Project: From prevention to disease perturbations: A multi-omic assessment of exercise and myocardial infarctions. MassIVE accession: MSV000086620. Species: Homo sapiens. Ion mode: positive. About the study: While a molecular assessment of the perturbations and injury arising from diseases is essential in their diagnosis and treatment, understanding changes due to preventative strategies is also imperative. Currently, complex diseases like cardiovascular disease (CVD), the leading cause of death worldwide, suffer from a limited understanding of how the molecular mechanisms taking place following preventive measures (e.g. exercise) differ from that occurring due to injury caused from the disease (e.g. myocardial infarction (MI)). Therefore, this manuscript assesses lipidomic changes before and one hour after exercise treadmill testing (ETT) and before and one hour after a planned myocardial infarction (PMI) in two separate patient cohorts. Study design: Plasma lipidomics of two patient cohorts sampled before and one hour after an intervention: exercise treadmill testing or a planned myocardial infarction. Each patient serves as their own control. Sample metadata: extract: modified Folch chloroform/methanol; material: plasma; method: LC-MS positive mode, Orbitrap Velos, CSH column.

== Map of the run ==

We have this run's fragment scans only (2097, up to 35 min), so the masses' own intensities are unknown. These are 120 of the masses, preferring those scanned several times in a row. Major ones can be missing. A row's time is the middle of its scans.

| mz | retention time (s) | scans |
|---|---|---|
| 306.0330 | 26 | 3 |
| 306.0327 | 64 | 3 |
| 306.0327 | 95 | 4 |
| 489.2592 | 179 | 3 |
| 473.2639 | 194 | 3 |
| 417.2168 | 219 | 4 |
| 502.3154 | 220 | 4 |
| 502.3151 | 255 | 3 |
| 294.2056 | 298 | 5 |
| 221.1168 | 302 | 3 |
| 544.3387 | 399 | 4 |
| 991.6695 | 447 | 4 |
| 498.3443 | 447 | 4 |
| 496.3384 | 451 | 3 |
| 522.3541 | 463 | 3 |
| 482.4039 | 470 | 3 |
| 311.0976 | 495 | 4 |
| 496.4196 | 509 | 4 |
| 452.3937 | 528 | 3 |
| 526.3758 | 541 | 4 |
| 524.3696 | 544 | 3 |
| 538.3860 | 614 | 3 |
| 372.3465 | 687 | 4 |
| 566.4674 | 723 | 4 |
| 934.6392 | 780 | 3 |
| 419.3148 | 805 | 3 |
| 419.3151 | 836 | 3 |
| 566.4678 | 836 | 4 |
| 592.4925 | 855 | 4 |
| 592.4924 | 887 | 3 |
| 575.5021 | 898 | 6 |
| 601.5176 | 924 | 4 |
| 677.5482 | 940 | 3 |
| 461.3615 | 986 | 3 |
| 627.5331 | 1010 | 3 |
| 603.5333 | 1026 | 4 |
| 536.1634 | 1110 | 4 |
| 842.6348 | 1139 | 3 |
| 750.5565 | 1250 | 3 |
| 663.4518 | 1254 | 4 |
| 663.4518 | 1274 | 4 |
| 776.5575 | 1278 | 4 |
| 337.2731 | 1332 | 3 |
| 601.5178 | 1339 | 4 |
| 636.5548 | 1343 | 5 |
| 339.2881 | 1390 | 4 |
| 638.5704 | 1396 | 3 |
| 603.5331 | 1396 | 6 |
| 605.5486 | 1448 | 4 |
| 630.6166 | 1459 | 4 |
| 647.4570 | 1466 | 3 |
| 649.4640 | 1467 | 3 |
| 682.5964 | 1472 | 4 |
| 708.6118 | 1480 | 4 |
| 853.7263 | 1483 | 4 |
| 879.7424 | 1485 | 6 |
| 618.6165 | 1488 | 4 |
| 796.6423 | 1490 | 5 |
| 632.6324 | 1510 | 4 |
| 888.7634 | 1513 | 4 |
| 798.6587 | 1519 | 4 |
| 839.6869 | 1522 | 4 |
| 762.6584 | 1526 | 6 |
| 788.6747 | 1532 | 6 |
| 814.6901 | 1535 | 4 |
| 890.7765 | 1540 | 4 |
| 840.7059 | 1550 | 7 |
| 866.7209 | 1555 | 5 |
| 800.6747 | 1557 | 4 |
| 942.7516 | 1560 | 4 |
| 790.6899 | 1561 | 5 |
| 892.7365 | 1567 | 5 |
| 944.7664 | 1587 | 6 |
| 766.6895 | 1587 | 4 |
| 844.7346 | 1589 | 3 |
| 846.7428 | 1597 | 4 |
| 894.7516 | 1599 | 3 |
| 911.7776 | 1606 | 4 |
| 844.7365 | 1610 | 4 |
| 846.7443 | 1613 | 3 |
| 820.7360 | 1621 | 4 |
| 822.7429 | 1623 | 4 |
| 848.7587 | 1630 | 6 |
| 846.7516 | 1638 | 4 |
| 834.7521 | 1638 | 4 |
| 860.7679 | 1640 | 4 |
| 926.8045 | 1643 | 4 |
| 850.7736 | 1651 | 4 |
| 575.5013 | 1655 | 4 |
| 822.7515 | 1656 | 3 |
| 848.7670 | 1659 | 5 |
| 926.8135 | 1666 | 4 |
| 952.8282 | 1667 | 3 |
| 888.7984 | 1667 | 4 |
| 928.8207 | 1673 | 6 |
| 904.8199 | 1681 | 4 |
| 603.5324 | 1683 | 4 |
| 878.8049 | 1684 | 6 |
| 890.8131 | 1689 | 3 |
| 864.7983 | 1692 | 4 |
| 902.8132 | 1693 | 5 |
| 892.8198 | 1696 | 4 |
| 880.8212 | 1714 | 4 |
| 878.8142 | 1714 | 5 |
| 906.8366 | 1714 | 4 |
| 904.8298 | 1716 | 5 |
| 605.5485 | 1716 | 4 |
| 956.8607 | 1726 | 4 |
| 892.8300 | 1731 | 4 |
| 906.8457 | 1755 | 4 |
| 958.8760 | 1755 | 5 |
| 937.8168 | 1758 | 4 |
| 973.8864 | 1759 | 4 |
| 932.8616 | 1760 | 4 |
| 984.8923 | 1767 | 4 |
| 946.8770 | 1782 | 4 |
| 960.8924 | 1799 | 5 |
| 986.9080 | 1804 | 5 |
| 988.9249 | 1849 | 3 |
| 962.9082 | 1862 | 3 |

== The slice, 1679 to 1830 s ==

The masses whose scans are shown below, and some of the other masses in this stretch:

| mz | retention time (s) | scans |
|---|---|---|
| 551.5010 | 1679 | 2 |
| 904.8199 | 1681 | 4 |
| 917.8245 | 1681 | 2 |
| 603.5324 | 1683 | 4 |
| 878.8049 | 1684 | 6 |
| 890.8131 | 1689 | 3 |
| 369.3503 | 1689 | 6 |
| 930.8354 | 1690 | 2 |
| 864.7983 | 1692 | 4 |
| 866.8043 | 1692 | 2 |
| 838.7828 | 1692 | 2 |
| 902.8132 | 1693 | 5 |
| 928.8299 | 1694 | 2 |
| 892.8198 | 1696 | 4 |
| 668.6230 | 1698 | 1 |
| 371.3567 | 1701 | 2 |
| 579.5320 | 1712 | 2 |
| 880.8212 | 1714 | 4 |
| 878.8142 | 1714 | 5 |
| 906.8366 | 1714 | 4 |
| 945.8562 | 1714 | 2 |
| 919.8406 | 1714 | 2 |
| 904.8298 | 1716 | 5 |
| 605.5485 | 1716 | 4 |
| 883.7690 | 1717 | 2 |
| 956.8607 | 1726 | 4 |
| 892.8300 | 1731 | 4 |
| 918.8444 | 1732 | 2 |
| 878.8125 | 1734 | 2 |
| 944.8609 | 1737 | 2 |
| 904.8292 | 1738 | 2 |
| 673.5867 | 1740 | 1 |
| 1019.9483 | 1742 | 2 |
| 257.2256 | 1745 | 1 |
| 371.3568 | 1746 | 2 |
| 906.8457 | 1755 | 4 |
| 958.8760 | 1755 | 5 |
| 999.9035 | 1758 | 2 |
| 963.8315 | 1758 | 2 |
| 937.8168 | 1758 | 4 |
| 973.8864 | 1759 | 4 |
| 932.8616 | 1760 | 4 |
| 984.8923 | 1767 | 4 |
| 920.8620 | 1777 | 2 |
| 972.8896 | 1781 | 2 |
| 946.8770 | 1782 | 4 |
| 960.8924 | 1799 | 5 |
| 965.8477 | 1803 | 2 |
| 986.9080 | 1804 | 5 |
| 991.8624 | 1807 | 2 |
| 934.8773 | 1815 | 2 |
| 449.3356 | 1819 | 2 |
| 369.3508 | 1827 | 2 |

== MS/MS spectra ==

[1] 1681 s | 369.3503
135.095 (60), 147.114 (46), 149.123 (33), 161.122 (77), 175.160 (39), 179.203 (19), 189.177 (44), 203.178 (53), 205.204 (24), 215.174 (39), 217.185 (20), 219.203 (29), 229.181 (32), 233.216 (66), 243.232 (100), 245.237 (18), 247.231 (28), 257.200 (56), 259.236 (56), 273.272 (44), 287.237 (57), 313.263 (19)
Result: Best ion formula, uncertain: C27H45+. A better scan would help confirm this. Some main peaks are unassigned, so the spectrum may be mixed.

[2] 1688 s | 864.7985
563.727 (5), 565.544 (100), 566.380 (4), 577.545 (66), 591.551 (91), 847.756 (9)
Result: Best ion formula, uncertain: C54H106NO6+. Estimated probability 0.59.

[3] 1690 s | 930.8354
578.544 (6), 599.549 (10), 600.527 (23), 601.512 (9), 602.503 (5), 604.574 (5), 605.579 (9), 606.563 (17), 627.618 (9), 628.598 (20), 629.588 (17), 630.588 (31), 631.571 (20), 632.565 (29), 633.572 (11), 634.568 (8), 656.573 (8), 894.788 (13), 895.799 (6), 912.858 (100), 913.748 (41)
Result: The ion is C59H110NO6+. The selected precursor is its M+2 isotope peak.

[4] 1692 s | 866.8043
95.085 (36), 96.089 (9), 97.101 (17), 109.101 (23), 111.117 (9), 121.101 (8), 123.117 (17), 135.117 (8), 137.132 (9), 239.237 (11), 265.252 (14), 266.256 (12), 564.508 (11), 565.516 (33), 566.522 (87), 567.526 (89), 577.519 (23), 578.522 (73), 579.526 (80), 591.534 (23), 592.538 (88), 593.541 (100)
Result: The ion is C54H106NO6+. The selected precursor is its M+2 isotope peak.

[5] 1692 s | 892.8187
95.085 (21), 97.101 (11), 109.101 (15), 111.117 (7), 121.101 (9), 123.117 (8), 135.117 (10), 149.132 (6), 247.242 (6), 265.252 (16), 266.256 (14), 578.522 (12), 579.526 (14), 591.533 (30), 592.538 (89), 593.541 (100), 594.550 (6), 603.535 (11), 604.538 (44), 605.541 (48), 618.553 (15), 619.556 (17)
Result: Best ion formula, uncertain: C56H108NO6+. The selected precursor is its M+2 isotope peak.

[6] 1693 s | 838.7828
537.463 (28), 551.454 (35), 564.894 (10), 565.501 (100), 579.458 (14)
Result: Best ion formula, uncertain: C52H104NO6+.

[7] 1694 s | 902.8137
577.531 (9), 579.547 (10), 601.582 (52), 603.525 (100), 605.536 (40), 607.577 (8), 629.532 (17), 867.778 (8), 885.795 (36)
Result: The ion is C57H108NO6+. A better scan would help confirm this.

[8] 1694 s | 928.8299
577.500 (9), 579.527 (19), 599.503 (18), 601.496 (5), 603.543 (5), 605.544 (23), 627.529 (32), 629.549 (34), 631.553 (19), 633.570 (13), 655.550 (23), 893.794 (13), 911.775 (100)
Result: The ion is C59H110NO6+.

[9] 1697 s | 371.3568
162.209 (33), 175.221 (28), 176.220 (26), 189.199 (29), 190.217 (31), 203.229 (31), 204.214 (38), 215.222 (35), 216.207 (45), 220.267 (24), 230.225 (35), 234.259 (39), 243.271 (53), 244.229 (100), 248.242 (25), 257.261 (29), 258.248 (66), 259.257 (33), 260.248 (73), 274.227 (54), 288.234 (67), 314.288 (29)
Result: Best ion formula, uncertain: C27H45+. The selected precursor is its M+2 isotope peak.

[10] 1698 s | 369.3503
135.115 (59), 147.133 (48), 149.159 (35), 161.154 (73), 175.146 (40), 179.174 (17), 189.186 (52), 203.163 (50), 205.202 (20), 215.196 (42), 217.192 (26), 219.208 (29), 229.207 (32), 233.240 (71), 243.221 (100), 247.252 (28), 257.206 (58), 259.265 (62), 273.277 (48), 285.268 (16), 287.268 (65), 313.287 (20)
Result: Best ion formula, uncertain: C27H45+. A better scan would help confirm this. Some main peaks are unassigned, so the spectrum may be mixed.

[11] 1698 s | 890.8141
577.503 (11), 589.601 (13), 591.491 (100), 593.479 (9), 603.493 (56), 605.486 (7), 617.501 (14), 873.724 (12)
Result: The ion is C56H108NO6+. A better scan would help confirm this.

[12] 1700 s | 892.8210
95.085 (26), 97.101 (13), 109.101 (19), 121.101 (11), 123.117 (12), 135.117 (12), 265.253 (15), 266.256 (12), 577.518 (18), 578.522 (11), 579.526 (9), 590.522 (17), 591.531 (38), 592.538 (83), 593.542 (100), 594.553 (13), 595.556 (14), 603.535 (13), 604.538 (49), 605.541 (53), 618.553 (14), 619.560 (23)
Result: The ion is C56H108NO6+. The selected precursor is its M+2 isotope peak.

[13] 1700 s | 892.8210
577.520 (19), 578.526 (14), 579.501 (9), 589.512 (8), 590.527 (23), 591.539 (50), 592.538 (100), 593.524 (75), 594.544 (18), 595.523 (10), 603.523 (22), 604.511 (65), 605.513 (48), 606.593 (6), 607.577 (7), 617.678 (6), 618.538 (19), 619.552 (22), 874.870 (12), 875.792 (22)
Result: The ion is C56H108NO6+. The selected precursor is its M+2 isotope peak.

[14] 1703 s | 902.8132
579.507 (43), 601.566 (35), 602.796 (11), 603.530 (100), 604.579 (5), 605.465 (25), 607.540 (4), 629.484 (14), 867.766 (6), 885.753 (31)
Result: The ion is C57H108NO6+.

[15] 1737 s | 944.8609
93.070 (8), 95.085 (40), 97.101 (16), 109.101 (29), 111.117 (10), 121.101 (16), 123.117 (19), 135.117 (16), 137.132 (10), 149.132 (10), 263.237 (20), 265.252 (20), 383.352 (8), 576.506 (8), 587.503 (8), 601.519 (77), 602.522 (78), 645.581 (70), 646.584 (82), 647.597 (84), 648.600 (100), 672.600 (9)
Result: [M+NH4]+ of TG 57:3, C60H110O6 (rule-based lipid annotation).
Fragment ions:
647.597 = C42H79O4+
645.581 = C42H77O4+
601.519 = C39H69O4+
587.503 = C38H67O4+
383.352 = C24H47O3+
265.252 = C18H33O+
263.237 = C18H31O+
149.132 = C11H17+
137.132 = C10H17+
135.117 = C10H15+
123.117 = C9H15+
121.101 = C9H13+
111.117 = C8H15+
109.101 = C8H13+
97.101 = C7H13+
95.085 = C7H11+
93.070 = C7H9+

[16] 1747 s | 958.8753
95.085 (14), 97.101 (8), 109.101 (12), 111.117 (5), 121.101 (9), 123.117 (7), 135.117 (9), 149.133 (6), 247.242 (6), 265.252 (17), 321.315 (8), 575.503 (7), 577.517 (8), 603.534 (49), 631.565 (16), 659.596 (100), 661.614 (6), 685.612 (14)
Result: Lipid: TG 58:3 (C61H112O6, [M+NH4]+).
Fragment ions:
685.612 = C45H81O4+
661.614 = C43H81O4+
659.596 = C43H79O4+
631.565 = C41H75O4+
603.534 = C39H71O4+
577.517 = C37H69O4+
575.503 = C37H67O4+
321.315 = C22H41O+
265.252 = C18H33O+
247.242 = C18H31+
149.133 = C11H17+
135.117 = C10H15+
123.117 = C9H15+
121.101 = C9H13+
111.117 = C8H15+
109.101 = C8H13+
97.101 = C7H13+
95.085 = C7H11+

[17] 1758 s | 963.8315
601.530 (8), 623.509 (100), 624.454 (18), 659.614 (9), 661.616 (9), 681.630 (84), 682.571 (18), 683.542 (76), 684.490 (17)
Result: Elutes with scan 16, and together they fit one molecule, C61H112O6, as [M+NH4]+ there and [M+Na]+ here. So this ion is probably C61H112NaO6+.

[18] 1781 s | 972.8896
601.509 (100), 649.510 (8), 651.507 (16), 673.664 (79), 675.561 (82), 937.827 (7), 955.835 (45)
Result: Best ion formula, uncertain: C62H118NO6+.

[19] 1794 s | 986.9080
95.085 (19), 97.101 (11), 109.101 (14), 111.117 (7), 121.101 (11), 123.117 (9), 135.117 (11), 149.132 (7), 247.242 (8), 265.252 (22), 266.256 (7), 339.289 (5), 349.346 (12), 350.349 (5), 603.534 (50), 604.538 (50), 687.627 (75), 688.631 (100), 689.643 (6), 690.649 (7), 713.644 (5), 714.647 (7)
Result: triacylglycerol; TG 60:3; C63H116O6; [M+NH4]+.
Fragment ions:
713.644 = C47H85O4+
689.643 = C45H85O4+
687.627 = C45H83O4+
603.534 = C39H71O4+
349.346 = C24H45O+
339.289 = C21H39O3+
265.252 = C18H33O+
247.242 = C18H31+
149.132 = C11H17+
135.117 = C10H15+
123.117 = C9H15+
121.101 = C9H13+
111.117 = C8H15+
109.101 = C8H13+
97.101 = C7H13+
95.085 = C7H11+

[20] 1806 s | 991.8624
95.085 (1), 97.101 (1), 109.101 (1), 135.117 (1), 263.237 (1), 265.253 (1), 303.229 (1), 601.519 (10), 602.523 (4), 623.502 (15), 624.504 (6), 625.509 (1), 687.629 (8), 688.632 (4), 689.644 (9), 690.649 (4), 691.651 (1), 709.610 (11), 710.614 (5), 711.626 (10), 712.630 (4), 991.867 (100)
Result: This mass peaks at the same time as that of scan 19, and together they fit one molecule, C63H116O6, as [M+NH4]+ there and [M+Na]+ here. That would make the ion C63H116NaO6+.
Fragment ions:
991.867 = C63H116NaO6+ (precursor)
623.502 = C39H68NaO4+
601.519 = C39H69O4+
303.229 = C18H32NaO2+
265.253 = C18H33O+
263.237 = C18H31O+
135.117 = C10H15+
109.101 = C8H13+
97.101 = C7H13+
95.085 = C7H11+

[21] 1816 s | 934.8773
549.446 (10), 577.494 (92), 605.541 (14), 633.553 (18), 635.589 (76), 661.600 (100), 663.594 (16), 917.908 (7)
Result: The ion is C59H116NO6+.

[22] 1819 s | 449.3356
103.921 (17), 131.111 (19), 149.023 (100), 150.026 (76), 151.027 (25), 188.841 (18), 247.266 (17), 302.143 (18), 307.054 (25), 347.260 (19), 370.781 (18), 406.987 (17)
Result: Best ion formula, uncertain: C26H45N2O4+. A better scan would help confirm this.

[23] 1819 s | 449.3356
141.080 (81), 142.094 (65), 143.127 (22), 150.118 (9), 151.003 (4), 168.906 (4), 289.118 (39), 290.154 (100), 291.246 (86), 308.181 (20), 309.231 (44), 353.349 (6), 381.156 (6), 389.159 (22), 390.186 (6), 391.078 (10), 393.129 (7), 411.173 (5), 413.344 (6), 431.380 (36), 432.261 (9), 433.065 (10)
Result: Best ion formula, uncertain: C26H45N2O4+. A better scan would help confirm this.

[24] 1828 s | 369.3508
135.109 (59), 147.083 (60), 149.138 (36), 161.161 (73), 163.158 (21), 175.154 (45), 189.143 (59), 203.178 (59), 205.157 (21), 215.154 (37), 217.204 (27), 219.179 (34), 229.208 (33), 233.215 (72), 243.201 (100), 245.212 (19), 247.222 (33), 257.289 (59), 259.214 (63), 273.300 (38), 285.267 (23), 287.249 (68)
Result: The ion is C27H45+. A better scan would help confirm this. Some main peaks are unassigned, so the spectrum may be mixed.

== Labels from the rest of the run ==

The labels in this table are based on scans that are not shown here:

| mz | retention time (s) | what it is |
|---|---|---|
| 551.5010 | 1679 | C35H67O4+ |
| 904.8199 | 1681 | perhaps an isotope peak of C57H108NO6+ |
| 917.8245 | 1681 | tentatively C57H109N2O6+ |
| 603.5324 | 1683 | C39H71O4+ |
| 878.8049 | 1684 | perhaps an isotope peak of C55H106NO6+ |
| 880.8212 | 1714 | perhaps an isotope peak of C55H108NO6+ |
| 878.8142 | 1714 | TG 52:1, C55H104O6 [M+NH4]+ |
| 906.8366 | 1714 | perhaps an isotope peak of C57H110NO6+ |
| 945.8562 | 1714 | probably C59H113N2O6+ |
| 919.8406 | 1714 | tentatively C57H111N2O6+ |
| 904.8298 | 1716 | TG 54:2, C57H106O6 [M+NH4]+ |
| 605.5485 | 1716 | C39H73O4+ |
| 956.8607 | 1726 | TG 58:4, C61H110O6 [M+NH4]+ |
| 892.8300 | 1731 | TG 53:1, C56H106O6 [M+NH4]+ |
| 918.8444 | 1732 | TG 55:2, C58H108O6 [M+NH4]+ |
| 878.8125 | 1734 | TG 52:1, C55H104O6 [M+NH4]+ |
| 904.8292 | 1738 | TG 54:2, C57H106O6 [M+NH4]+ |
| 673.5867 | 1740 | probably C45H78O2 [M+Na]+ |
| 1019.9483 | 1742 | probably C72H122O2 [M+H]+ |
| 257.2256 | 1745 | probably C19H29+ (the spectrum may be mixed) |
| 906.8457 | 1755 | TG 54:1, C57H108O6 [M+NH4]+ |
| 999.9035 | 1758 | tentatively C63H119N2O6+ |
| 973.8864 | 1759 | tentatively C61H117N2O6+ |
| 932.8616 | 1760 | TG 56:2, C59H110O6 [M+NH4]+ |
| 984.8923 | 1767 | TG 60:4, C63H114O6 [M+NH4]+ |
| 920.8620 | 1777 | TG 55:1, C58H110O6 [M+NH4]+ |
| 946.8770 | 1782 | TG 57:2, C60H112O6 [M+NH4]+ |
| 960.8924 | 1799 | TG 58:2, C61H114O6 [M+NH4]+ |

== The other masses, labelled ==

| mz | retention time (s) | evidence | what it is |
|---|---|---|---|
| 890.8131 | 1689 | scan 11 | probably C56H108NO6+ |
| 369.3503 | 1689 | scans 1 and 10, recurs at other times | tentatively C27H45+ (the spectrum may be mixed) (perhaps background, or a peak's tail) |
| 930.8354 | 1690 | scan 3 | perhaps an isotope peak of C59H110NO6+ |
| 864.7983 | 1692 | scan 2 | tentatively C54H106NO6+ |
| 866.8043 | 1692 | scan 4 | perhaps an isotope peak of C54H106NO6+ |
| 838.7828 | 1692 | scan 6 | tentatively C52H104NO6+ |
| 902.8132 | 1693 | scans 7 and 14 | probably C57H108NO6+ |
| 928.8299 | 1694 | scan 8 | probably C59H110NO6+ |
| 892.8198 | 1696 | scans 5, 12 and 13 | perhaps an isotope peak of C56H108NO6+ |
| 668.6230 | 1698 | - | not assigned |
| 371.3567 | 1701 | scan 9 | perhaps an isotope peak of C27H45+ |
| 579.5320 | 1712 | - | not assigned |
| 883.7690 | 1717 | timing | probably [M+Na]+ of the molecule that gives 878.8142 (TG 52:1) |
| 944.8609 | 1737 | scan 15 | TG 57:3, C60H110O6 [M+NH4]+ |
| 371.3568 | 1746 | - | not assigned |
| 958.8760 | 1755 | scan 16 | TG 58:3, C61H112O6 [M+NH4]+ |
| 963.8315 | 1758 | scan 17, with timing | probably [M+Na]+ of the molecule that gives 958.8760 (TG 58:3) |
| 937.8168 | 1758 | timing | probably [M+Na]+ of the molecule that gives 932.8616 (TG 56:2) |
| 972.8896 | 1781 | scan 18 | tentatively C62H118NO6+ |
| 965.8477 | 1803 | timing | probably [M+Na]+ of the molecule that gives 960.8924 (TG 58:2) |
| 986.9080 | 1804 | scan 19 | TG 60:3, C63H116O6 [M+NH4]+ |
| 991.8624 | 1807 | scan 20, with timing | probably [M+Na]+ of the molecule that gives 986.9080 (TG 60:3) |
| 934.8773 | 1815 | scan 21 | probably C59H116NO6+ |
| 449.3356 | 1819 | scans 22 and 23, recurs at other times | tentatively C26H45N2O4+ (perhaps background, or a peak's tail) |
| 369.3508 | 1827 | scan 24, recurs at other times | probably C27H45+ (the spectrum may be mixed) (perhaps background, or a peak's tail) |

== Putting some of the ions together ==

- At 1714 s, 2 masses probably come from one molecule, TG 52:1 (C55H104O6): 878.8142 [M+NH4]+ and 883.7690 [M+Na]+.
- At 1755 s, 2 masses probably come from one molecule, TG 58:3 (C61H112O6): 958.8760 [M+NH4]+ and 963.8315 [M+Na]+.
- At 1760 s, 2 masses probably come from one molecule, TG 56:2 (C59H110O6): 932.8616 [M+NH4]+ and 937.8168 [M+Na]+.
- At 1799 s, 2 masses probably come from one molecule, TG 58:2 (C61H114O6): 960.8924 [M+NH4]+ and 965.8477 [M+Na]+.
- At 1804 s, 2 masses probably come from one molecule, TG 60:3 (C63H116O6): 986.9080 [M+NH4]+ and 991.8624 [M+Na]+.